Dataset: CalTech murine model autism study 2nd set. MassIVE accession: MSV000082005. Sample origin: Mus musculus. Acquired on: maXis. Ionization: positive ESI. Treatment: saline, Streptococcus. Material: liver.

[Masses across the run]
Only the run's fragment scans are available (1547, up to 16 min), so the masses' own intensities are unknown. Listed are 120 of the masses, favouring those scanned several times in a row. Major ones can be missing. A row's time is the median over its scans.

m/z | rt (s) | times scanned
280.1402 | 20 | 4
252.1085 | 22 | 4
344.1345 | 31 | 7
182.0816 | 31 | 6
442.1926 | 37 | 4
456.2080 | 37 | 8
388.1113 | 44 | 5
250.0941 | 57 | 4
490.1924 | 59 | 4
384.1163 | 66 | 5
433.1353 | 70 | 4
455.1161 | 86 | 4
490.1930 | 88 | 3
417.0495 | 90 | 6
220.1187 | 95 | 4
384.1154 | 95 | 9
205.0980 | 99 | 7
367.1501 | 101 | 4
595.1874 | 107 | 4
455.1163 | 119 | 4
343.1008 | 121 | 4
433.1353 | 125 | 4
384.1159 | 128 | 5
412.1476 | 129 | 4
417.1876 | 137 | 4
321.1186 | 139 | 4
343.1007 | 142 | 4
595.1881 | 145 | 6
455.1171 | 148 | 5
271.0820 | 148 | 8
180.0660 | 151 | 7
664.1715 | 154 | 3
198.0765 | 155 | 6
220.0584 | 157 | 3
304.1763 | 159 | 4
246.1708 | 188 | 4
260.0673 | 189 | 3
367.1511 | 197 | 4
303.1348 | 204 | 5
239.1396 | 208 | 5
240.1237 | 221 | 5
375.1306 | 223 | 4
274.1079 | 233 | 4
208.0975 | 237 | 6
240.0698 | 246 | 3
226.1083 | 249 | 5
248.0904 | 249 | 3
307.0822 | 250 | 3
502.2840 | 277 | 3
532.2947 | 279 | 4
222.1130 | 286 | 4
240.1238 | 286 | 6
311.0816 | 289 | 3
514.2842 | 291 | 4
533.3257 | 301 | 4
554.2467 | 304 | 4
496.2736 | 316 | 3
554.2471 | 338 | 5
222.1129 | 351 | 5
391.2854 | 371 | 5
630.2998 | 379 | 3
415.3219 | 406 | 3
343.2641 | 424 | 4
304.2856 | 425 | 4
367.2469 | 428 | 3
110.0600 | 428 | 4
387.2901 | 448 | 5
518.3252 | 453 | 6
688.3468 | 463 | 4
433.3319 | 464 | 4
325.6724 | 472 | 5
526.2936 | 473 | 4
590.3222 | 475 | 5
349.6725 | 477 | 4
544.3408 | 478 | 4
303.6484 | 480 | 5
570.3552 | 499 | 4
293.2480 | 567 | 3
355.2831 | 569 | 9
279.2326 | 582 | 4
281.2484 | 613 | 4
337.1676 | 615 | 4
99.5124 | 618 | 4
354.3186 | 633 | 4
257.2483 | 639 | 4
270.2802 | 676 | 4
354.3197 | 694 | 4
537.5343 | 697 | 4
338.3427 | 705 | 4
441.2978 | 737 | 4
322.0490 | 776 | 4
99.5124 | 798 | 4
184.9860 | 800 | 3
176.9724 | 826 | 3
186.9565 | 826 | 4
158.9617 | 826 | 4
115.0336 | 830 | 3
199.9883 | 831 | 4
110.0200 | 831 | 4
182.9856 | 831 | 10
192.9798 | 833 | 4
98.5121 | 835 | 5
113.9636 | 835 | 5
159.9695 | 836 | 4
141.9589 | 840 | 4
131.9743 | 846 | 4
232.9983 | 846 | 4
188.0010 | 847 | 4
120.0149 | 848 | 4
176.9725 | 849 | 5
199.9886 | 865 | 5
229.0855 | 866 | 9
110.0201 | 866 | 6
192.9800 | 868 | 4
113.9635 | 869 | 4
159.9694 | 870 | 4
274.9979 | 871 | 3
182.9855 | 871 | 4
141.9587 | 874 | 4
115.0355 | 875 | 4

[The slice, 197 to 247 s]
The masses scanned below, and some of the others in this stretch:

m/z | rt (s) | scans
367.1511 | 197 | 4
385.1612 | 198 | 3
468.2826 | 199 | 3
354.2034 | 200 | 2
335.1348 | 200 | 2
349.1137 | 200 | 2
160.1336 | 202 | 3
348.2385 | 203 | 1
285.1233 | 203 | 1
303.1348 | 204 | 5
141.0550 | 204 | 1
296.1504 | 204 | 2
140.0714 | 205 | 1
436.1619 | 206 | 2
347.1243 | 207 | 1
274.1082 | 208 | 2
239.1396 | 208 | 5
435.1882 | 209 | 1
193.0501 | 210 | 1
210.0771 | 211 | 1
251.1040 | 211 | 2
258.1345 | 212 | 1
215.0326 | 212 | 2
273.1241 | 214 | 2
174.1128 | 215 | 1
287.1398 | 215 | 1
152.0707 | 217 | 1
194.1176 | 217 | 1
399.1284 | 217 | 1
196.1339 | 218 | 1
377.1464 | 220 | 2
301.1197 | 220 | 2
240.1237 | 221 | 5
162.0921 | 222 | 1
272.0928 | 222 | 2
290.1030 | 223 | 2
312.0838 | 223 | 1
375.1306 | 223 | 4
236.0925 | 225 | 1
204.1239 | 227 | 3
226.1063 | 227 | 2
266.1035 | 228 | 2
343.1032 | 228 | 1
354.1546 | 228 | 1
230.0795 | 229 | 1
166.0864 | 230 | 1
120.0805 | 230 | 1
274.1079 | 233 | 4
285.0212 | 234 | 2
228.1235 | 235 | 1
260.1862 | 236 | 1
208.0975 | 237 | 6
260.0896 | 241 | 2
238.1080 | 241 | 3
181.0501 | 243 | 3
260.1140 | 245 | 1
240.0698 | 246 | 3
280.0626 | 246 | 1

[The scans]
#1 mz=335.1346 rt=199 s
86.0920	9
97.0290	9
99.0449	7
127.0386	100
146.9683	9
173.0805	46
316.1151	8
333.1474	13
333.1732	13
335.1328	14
Neutral losses: C6H10O5 to 173.0805. Small ions: 99.0449 C5H7O2+. No formula scored well. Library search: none.

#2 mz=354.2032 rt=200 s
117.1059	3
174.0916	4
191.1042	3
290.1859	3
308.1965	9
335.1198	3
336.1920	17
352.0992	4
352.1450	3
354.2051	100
Neutral losses: H2O to 336.1920, CH2O2 to 308.1965, CH2O2 + H2O to 290.1859. Formula candidates: C17H28N3O5+ 0.70. Top candidate: [M+H]+ of C17H27N3O5. Assuming C17H28N3O5+: assigned product ions: 336.1920 C17H26N3O4+, 308.1965 C16H26N3O3+, 290.1859 C16H24N3O2+, 191.1042 C7H15N2O4+, 174.0916 C11H12NO+. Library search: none.

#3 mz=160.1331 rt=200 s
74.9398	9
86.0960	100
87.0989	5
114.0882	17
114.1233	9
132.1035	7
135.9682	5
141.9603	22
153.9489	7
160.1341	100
Composition C8H18NO2+; not identified further. This scan alone may not settle the call.
Fragment ions: m/z 160.1341 precursor; m/z 86.0960 C5H12N+ loss of C3H6O2

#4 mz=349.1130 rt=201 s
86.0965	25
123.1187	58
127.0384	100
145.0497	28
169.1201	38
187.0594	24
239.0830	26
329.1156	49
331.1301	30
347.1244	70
Neutral losses: C6H10O5 to 187.0594. Small ions: 86.0965 C5H12N+. No formula scored well. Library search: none.

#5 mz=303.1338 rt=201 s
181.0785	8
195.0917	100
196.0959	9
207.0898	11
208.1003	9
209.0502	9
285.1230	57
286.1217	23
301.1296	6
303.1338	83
Best ion formula, uncertain: C16H19N2O4+.
Candidates for C16H18N2O4 [M+H]+, with the chance of each: Aspergillspin B, OCC(O)C(O)CC(O)c1nccc2c1[nH]c1ccccc12 0.21; other 0.79
Fragment ions: m/z 303.1338 precursor; m/z 285.1230 C16H17N2O3+ loss of H2O; m/z 207.0898 C11H13NO3+•; m/z 195.0917 C13H11N2+

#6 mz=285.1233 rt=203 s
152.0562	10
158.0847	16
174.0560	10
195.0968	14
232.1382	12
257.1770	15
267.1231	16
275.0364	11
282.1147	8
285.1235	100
Best ion formula, uncertain: C16H17N2O3+. This scan alone may not settle the call.

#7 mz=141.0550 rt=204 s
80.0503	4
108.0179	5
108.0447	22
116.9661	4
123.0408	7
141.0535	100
Ion C7H9O3+, likely [M+H]+ of C7H8O3; structure open.

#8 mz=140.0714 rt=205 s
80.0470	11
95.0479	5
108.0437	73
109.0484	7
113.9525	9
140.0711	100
Ion C7H10NO2+, likely [M+H]+ of C7H9NO2; structure open. This scan alone may not settle the call.
Fragment ions: m/z 140.0711 precursor; m/z 108.0437 C6H6NO+ loss of CH4O

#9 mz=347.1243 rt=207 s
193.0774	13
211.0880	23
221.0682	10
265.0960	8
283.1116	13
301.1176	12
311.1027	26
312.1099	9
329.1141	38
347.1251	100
Ion C17H19N2O6+, likely [M+H]+ of C17H18N2O6; structure open.
Candidates for C17H18N2O6 [M+H]+, with the chance of each: Nifedipine, COC(=O)C1=C(C)NC(C)=C(C(=O)OC)C1c1ccccc1[N+](=O)[O-] 0.23; other 0.77
Fragment ions: m/z 329.1141 C17H17N2O5+ loss of H2O; m/z 312.1099 C17H16N2O4+•; m/z 311.1027 C17H15N2O4+ loss of 2 H2O; m/z 301.1176 C16H17N2O4+ loss of CH2O2; m/z 265.0960 C16H13N2O2+; m/z 221.0682 C11H11NO4+•; m/z 211.0880 C13H11N2O+; m/z 193.0774 C13H9N2+

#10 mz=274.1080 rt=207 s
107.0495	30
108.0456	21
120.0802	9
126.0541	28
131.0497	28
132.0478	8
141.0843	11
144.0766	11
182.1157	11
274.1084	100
Ion C15H16NO4+, likely [M+H]+ of C15H15NO4; structure open.

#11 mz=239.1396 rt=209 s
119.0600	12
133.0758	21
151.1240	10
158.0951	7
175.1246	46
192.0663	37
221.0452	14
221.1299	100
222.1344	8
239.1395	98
Best ion formula, uncertain: C12H19N2O3+.
Fragment ions: m/z 239.1395 precursor; m/z 221.1299 C12H17N2O2+ loss of H2O; m/z 175.1246 C11H15N2+ loss of CH2O2 + H2O; m/z 151.1240 C9H15N2+ loss of C3H4O3; m/z 133.0758 C8H9N2+; m/z 119.0600 C7H7N2+

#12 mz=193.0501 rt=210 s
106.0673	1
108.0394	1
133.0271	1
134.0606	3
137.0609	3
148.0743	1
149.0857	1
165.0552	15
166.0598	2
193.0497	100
Composition C10H9O4+; not identified further. This scan alone may not settle the call.
Fragment ions: m/z 193.0497 precursor; m/z 165.0552 C9H9O3+ loss of CO; m/z 137.0609 C8H9O2+ loss of C2O2

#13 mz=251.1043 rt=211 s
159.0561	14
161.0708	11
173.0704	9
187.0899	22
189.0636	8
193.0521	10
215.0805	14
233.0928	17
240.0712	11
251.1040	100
Best ion formula, uncertain: C12H15N2O4+. This scan alone may not settle the call.

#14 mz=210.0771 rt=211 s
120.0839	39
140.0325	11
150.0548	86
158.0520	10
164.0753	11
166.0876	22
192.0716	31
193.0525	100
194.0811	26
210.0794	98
Neutral losses: CO2 to 166.0876. No formula scored well. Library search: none.

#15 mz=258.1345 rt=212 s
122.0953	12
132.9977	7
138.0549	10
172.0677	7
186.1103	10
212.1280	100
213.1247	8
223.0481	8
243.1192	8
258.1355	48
Ion C12H20NO5+, likely [M+H]+ of C12H19NO5; structure open.
Fragment ions: m/z 258.1355 precursor; m/z 212.1280 C11H18NO3+ loss of CH2O2; m/z 138.0549 C7H8NO2+

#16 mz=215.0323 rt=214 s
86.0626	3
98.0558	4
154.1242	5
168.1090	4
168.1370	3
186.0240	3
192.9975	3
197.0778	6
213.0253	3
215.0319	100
Best ion formula, uncertain: C10H8NaO4+. Another ion of the same compound would help confirm this.

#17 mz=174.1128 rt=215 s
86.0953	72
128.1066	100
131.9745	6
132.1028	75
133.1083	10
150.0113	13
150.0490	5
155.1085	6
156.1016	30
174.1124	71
Ion C8H16NO3+, likely [M+H]+ of C8H15NO3; structure open. Class: Carboxylic acids and derivatives. This scan alone may not settle the call.
Candidates for C8H15NO3 [M+H]+, with the chance of each: N-acetyl-l-leucine, CC(=O)NC(CC(C)C)C(=O)O 0.46; N-Acetyl-allo-isoleucine, CCC(C)C(NC(C)=O)C(=O)O 0.09; N-acetyl-d-norleucine, CCCCC(NC(C)=O)C(=O)O 0.03; other 0.42
Fragment ions: m/z 174.1124 precursor; m/z 156.1016 C8H14NO2+ loss of H2O; m/z 132.1028 C6H14NO2+ loss of C2H2O; m/z 128.1066 C7H14NO+ loss of CH2O2

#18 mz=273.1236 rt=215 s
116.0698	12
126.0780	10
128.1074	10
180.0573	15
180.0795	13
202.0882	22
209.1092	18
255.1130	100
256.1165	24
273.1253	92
Ion C15H17N2O3+, likely [M+H]+ of C15H16N2O3; structure open.
Candidates for C15H16N2O3 [M+H]+, with the chance of each: 2-morpholin-4-yl-5-pyrrol-1-ylbenzoic acid, O=C(O)c1cc(-n2cccc2)ccc1N1CCOCC1 0.20; other 0.80
Fragment ions: m/z 273.1253 precursor; m/z 255.1130 C15H15N2O2+ loss of H2O; m/z 209.1092 C14H13N2+ loss of CH2O2 + H2O; m/z 202.0882 C12H12NO2+ loss of C3H5NO; m/z 180.0795 C10H12O3+•; m/z 180.0573 C13H8O+•; m/z 116.0698 C5H10NO2+

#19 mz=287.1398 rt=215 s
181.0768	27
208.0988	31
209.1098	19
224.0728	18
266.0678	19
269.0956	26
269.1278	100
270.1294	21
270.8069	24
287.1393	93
Ion C16H19N2O3+, likely [M+H]+ of C16H18N2O3; structure open.

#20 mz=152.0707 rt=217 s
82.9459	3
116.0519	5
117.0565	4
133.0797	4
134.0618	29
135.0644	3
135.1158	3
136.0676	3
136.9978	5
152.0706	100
Ion C8H10NO2+, likely [M+H]+ of C8H9NO2; structure open.

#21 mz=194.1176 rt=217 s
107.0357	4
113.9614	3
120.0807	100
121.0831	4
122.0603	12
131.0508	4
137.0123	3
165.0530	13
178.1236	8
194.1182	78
Ion C11H16NO2+, likely [M+H]+ of C11H15NO2; structure open. This scan alone may not settle the call.
Fragment ions: m/z 194.1182 precursor; m/z 122.0603 C7H8NO+ loss of C4H8O; m/z 120.0807 C8H10N+ loss of C3H6O2

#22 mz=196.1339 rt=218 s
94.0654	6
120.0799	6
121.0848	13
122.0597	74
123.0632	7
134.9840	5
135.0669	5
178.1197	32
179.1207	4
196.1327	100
Composition C11H18NO2+; not identified further. This scan alone may not settle the call.
Fragment ions: m/z 196.1327 precursor; m/z 122.0597 C7H8NO+ loss of C4H10O; m/z 120.0799 C8H10N+ loss of C3H8O2; m/z 94.0654 C6H8N+

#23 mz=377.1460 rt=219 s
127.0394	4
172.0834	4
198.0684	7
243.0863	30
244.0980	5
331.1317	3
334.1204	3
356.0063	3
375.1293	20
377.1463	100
Tentatively Riboflavin, Cc1cc2nc3c(=O)[nH]c(=O)nc-3n(CC(O)C(O)C(O)CO)c2cc1C (C17H20N4O6, [M+H]+). Class: Pteridines and derivatives.
Candidates for C17H20N4O6 [M+H]+, with the chance of each: Riboflavin, Cc1cc2nc3c(=O)[nH]c(=O)nc-3n(CC(O)C(O)C(O)CO)c2cc1C 0.58; Cc1ccc2c(nc3c(=O)[nH]c(=O)nc-3n2CC(O)C(O)C(O)CO)c1C 0.10; Cc1cc2nc3c(=O)n(O)c(=O)nc-3n(CC(O)C(O)CCO)c2cc1C (in silico) 0.03; other 0.29
Fragment ions: m/z 377.1463 precursor; m/z 244.0980 C14H14NO3+; m/z 198.0684 C13H10O2+•; m/z 127.0394 C6H7O3+

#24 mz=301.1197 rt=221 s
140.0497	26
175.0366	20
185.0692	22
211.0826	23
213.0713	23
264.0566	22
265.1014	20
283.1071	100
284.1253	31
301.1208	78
Ion C16H17N2O4+, likely [M+H]+ of C16H16N2O4; structure open.

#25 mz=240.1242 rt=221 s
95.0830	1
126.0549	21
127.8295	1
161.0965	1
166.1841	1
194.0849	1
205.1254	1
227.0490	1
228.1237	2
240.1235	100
Ion C12H18NO4+, likely [M+H]+ of C12H17NO4; structure open. This scan alone may not settle the call.
Fragment ions: m/z 240.1235 precursor; m/z 161.0965 C11H13O+ loss of CH5NO3; m/z 126.0549 C6H8NO2+

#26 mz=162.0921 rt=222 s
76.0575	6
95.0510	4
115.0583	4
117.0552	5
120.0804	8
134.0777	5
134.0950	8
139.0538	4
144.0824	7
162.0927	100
Composition C10H12NO+; not identified further. This scan alone may not settle the call.

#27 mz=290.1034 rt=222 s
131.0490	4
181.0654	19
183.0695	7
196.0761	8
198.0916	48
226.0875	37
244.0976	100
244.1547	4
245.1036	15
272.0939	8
Ion C15H16NO5+, likely [M+H]+ of C15H15NO5; structure open.
Fragment ions: m/z 272.0939 C15H14NO4+ loss of H2O; m/z 244.0976 C14H14NO3+ loss of CH2O2; m/z 226.0875 C14H12NO2+ loss of CH2O2 + H2O; m/z 198.0916 C13H12NO+ loss of C2H4O4; m/z 196.0761 C13H10NO+ loss of C2H6O4; m/z 181.0654 C13H9O+; m/z 131.0490 C9H7O+

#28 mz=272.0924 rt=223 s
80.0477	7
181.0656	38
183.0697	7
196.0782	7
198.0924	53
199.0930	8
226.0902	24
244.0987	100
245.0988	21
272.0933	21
Comes out with scan 27, and together they fit one molecule, C15H15NO5, as [M+H]+ there and [M+H-H2O]+ here. So this ion is probably C15H14NO4+.
Fragment ions: m/z 272.0933 precursor; m/z 244.0987 C14H14NO3+ loss of CO; m/z 198.0924 C13H12NO+ loss of C2H2O3; m/z 181.0656 C13H9O+ loss of C2H5NO3

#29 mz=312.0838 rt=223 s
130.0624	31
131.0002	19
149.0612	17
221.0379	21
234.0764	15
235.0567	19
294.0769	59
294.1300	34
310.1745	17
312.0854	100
Elutes with scan 27, and the two masses fit one molecule, C15H15NO5, as [M+H]+ there and [M+Na]+ here. The ion is then C15H15NNaO5+.

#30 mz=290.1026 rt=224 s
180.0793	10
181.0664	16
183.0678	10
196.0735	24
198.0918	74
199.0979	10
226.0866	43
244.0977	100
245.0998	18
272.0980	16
Ion C15H16NO5+, likely [M+H]+ of C15H15NO5; structure open.
Fragment ions: m/z 244.0977 C14H14NO3+ loss of CH2O2; m/z 226.0866 C14H12NO2+ loss of CH2O2 + H2O; m/z 198.0918 C13H12NO+ loss of C2H4O4; m/z 196.0735 C10H12O4+•; m/z 183.0678 C12H9NO+•; m/z 181.0664 C13H9O+; m/z 180.0793 C10H12O3+•

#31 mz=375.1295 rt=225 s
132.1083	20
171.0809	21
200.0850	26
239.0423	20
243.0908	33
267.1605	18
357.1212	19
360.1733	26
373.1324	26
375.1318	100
Best ion formula, uncertain: C17H19N4O6+. This scan alone may not settle the call.

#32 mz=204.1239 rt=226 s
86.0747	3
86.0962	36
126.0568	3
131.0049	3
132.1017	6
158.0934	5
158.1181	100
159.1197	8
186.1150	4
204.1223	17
Composition C9H18NO4+; not identified further.
Fragment ions: m/z 204.1223 precursor; m/z 158.1181 C8H16NO2+ loss of CH2O2; m/z 132.1017 C6H14NO2+ loss of C3H4O2; m/z 86.0962 C5H12N+

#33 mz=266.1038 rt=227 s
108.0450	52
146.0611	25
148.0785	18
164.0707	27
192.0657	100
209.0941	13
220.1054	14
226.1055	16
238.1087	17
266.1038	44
Ion C13H16NO5+, likely [M+H]+ of C13H15NO5; structure open.
Fragment ions: m/z 266.1038 precursor; m/z 238.1087 C12H16NO4+ loss of CO; m/z 192.0657 C10H10NO3+ loss of C3H6O2; m/z 164.0707 C9H10NO2+; m/z 146.0611 C9H8NO+; m/z 108.0450 C6H6NO+

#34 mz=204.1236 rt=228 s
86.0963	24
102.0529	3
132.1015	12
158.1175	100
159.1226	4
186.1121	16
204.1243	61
Composition C9H18NO4+; not identified further. Class: Carboxylic acids and derivatives.
Fragment ions: m/z 204.1243 precursor; m/z 186.1121 C9H16NO3+ loss of H2O; m/z 158.1175 C8H16NO2+ loss of CH2O2; m/z 132.1015 C6H14NO2+ loss of C3H4O2; m/z 86.0963 C5H12N+

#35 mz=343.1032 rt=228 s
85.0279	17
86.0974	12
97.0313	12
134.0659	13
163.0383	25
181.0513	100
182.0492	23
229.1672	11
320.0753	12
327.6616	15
Neutral losses: C6H10O5 to 181.0513, C6H12O6 to 163.0383. Small ions: 86.0974 C5H12N+. No formula scored well. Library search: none.

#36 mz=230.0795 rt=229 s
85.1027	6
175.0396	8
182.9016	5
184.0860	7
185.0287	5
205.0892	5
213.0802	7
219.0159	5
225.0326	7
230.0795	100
Best ion formula, uncertain: C11H13NNaO3+. Another ion of the same compound would help confirm this.

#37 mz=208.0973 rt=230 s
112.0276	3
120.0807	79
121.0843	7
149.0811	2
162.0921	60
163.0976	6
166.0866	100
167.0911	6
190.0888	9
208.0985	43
Level 2: N-acetylphenylalanine | C11H13NO3 | [M+H]+ | CC(=O)NC(Cc1ccccc1)C(=O)O.
Fragment ions: m/z 208.0985 precursor; m/z 166.0866 C9H12NO2+ loss of C2H2O; m/z 162.0921 C10H12NO+ loss of CH2O2; m/z 120.0807 C8H10N+ phenylalanine immonium

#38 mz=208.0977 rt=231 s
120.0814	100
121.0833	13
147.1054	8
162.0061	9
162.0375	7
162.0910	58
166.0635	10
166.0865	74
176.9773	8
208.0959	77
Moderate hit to N-acetylphenylalanine, CC(=O)NC(Cc1ccccc1)C(=O)O; C11H13NO3 as [M+H]+. The formula is firmer than the structure.
Fragment ions: m/z 208.0959 precursor; m/z 166.0865 C9H12NO2+ loss of C2H2O; m/z 162.0910 C10H12NO+ loss of CH2O2; m/z 120.0814 C8H10N+ loss of C3H4O3

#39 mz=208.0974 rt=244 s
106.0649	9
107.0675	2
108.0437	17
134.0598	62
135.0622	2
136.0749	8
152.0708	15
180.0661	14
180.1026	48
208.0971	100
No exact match. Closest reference: 3-[5-acetyl-4-(carboxymethyl)-1H-pyrrol-3-yl]propanoic acid, CC(=O)c1[nH]cc(CCC(=O)O)c1CC(=O)O ([M+H-H2O]+ 222.0761), shifted by -13.9793 (+H2 -O). Ion formula C11H14NO3+. The link is tentative.
Fragment ions: m/z 208.0971 precursor; m/z 180.1026 C10H14NO2+ loss of CO; m/z 180.0661 C9H10NO3+ loss of C2H4; m/z 152.0708 C8H10NO2+ loss of C3H4O; m/z 136.0749 C8H10NO+ loss of C3H4O2; m/z 134.0598 C8H8NO+ loss of C3H6O2; m/z 106.0649 C7H8N+

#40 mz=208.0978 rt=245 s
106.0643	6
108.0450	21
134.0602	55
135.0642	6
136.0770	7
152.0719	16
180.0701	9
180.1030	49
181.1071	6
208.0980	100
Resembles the [M+H-H2O]+ spectrum of 3-[5-acetyl-4-(carboxymethyl)-1H-pyrrol-3-yl]propanoic acid (CC(=O)c1[nH]cc(CCC(=O)O)c1CC(=O)O, m/z 222.0761); the precursor differs by +H2 -O. Ion formula C11H14NO3+. The link is tentative.
Fragment ions: m/z 208.0980 precursor; m/z 180.1030 C10H14NO2+ loss of CO; m/z 152.0719 C8H10NO2+ loss of C3H4O; m/z 136.0770 C8H10NO+ loss of C3H4O2; m/z 134.0602 C8H8NO+ loss of C3H6O2; m/z 106.0643 C7H8N+

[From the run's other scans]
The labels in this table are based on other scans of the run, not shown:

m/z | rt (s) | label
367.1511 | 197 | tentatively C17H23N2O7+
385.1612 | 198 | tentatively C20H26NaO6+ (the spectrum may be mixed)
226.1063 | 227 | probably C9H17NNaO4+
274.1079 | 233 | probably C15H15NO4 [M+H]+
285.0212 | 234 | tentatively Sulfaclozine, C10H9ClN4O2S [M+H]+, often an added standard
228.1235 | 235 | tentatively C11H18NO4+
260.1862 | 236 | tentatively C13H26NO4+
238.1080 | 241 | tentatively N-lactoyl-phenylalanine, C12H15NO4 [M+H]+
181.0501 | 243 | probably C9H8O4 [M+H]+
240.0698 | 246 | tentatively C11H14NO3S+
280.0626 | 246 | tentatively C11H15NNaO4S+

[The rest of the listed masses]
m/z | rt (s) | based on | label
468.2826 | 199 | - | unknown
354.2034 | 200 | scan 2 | unknown
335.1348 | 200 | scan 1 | unknown
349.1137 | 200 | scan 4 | unknown
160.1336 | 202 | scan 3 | probably C8H18NO2+
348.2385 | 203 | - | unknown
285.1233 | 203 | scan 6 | tentatively C16H17N2O3+
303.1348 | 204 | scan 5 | tentatively C16H19N2O4+
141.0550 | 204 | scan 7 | probably C7H8O3 [M+H]+
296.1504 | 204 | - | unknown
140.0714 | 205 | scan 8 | probably C7H9NO2 [M+H]+
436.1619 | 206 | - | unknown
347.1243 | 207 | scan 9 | probably C17H18N2O6 [M+H]+
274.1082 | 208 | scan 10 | probably C15H15NO4 [M+H]+
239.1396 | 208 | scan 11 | tentatively C12H19N2O3+
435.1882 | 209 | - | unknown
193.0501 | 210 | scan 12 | probably C10H9O4+
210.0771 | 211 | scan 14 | unknown
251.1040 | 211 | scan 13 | tentatively C12H15N2O4+
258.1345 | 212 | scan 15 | probably C12H19NO5 [M+H]+
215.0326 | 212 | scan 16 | tentatively C10H8NaO4+
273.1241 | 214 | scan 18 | probably C15H16N2O3 [M+H]+
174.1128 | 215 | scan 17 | probably C8H15NO3 [M+H]+
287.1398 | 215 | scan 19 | probably C16H18N2O3 [M+H]+
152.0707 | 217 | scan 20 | probably C8H9NO2 [M+H]+
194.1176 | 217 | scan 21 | probably C11H15NO2 [M+H]+
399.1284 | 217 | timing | probably [M+Na]+ of the molecule that gives 377.1464 (tentatively Riboflavin)
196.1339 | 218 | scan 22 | probably C11H18NO2+
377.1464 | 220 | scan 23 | tentatively Riboflavin, C17H20N4O6 [M+H]+
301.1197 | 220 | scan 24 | probably C16H16N2O4 [M+H]+
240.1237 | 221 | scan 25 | probably C12H17NO4 [M+H]+
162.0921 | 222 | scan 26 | probably C10H12NO+
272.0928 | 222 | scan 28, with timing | probably [M+H-H2O]+ of the molecule that gives 290.1030 (C15H15NO5)
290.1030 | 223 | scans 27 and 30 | probably C15H15NO5 [M+H]+
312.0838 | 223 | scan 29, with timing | probably [M+Na]+ of the molecule that gives 290.1030 (C15H15NO5)
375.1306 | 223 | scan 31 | tentatively C17H19N4O6+
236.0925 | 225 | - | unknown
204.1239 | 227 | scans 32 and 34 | C9H18NO4+
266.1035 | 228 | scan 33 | probably C13H15NO5 [M+H]+
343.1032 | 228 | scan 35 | unknown
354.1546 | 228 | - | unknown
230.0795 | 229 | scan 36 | tentatively C11H13NNaO3+
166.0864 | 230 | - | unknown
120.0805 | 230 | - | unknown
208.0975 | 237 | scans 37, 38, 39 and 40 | putatively N-acetylphenylalanine, C11H13NO3 [M+H]+
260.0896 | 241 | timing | probably [M+Na]+ of the molecule that gives 238.1080 (tentatively N-lactoyl-phenylalanine)
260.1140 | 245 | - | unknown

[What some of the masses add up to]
- At 220 s, 2 masses probably come from one molecule, tentatively Riboflavin (C17H20N4O6): 377.1464 [M+H]+ and 399.1284 [M+Na]+.
- At 223 s, 3 masses probably come from one molecule, C15H15NO5: 290.1030 [M+H]+, 312.0838 [M+Na]+ and 272.0928 [M+H-H2O]+.
- At 241 s, 2 masses probably come from one molecule, tentatively N-lactoyl-phenylalanine (C12H15NO4): 238.1080 [M+H]+ and 260.0896 [M+Na]+.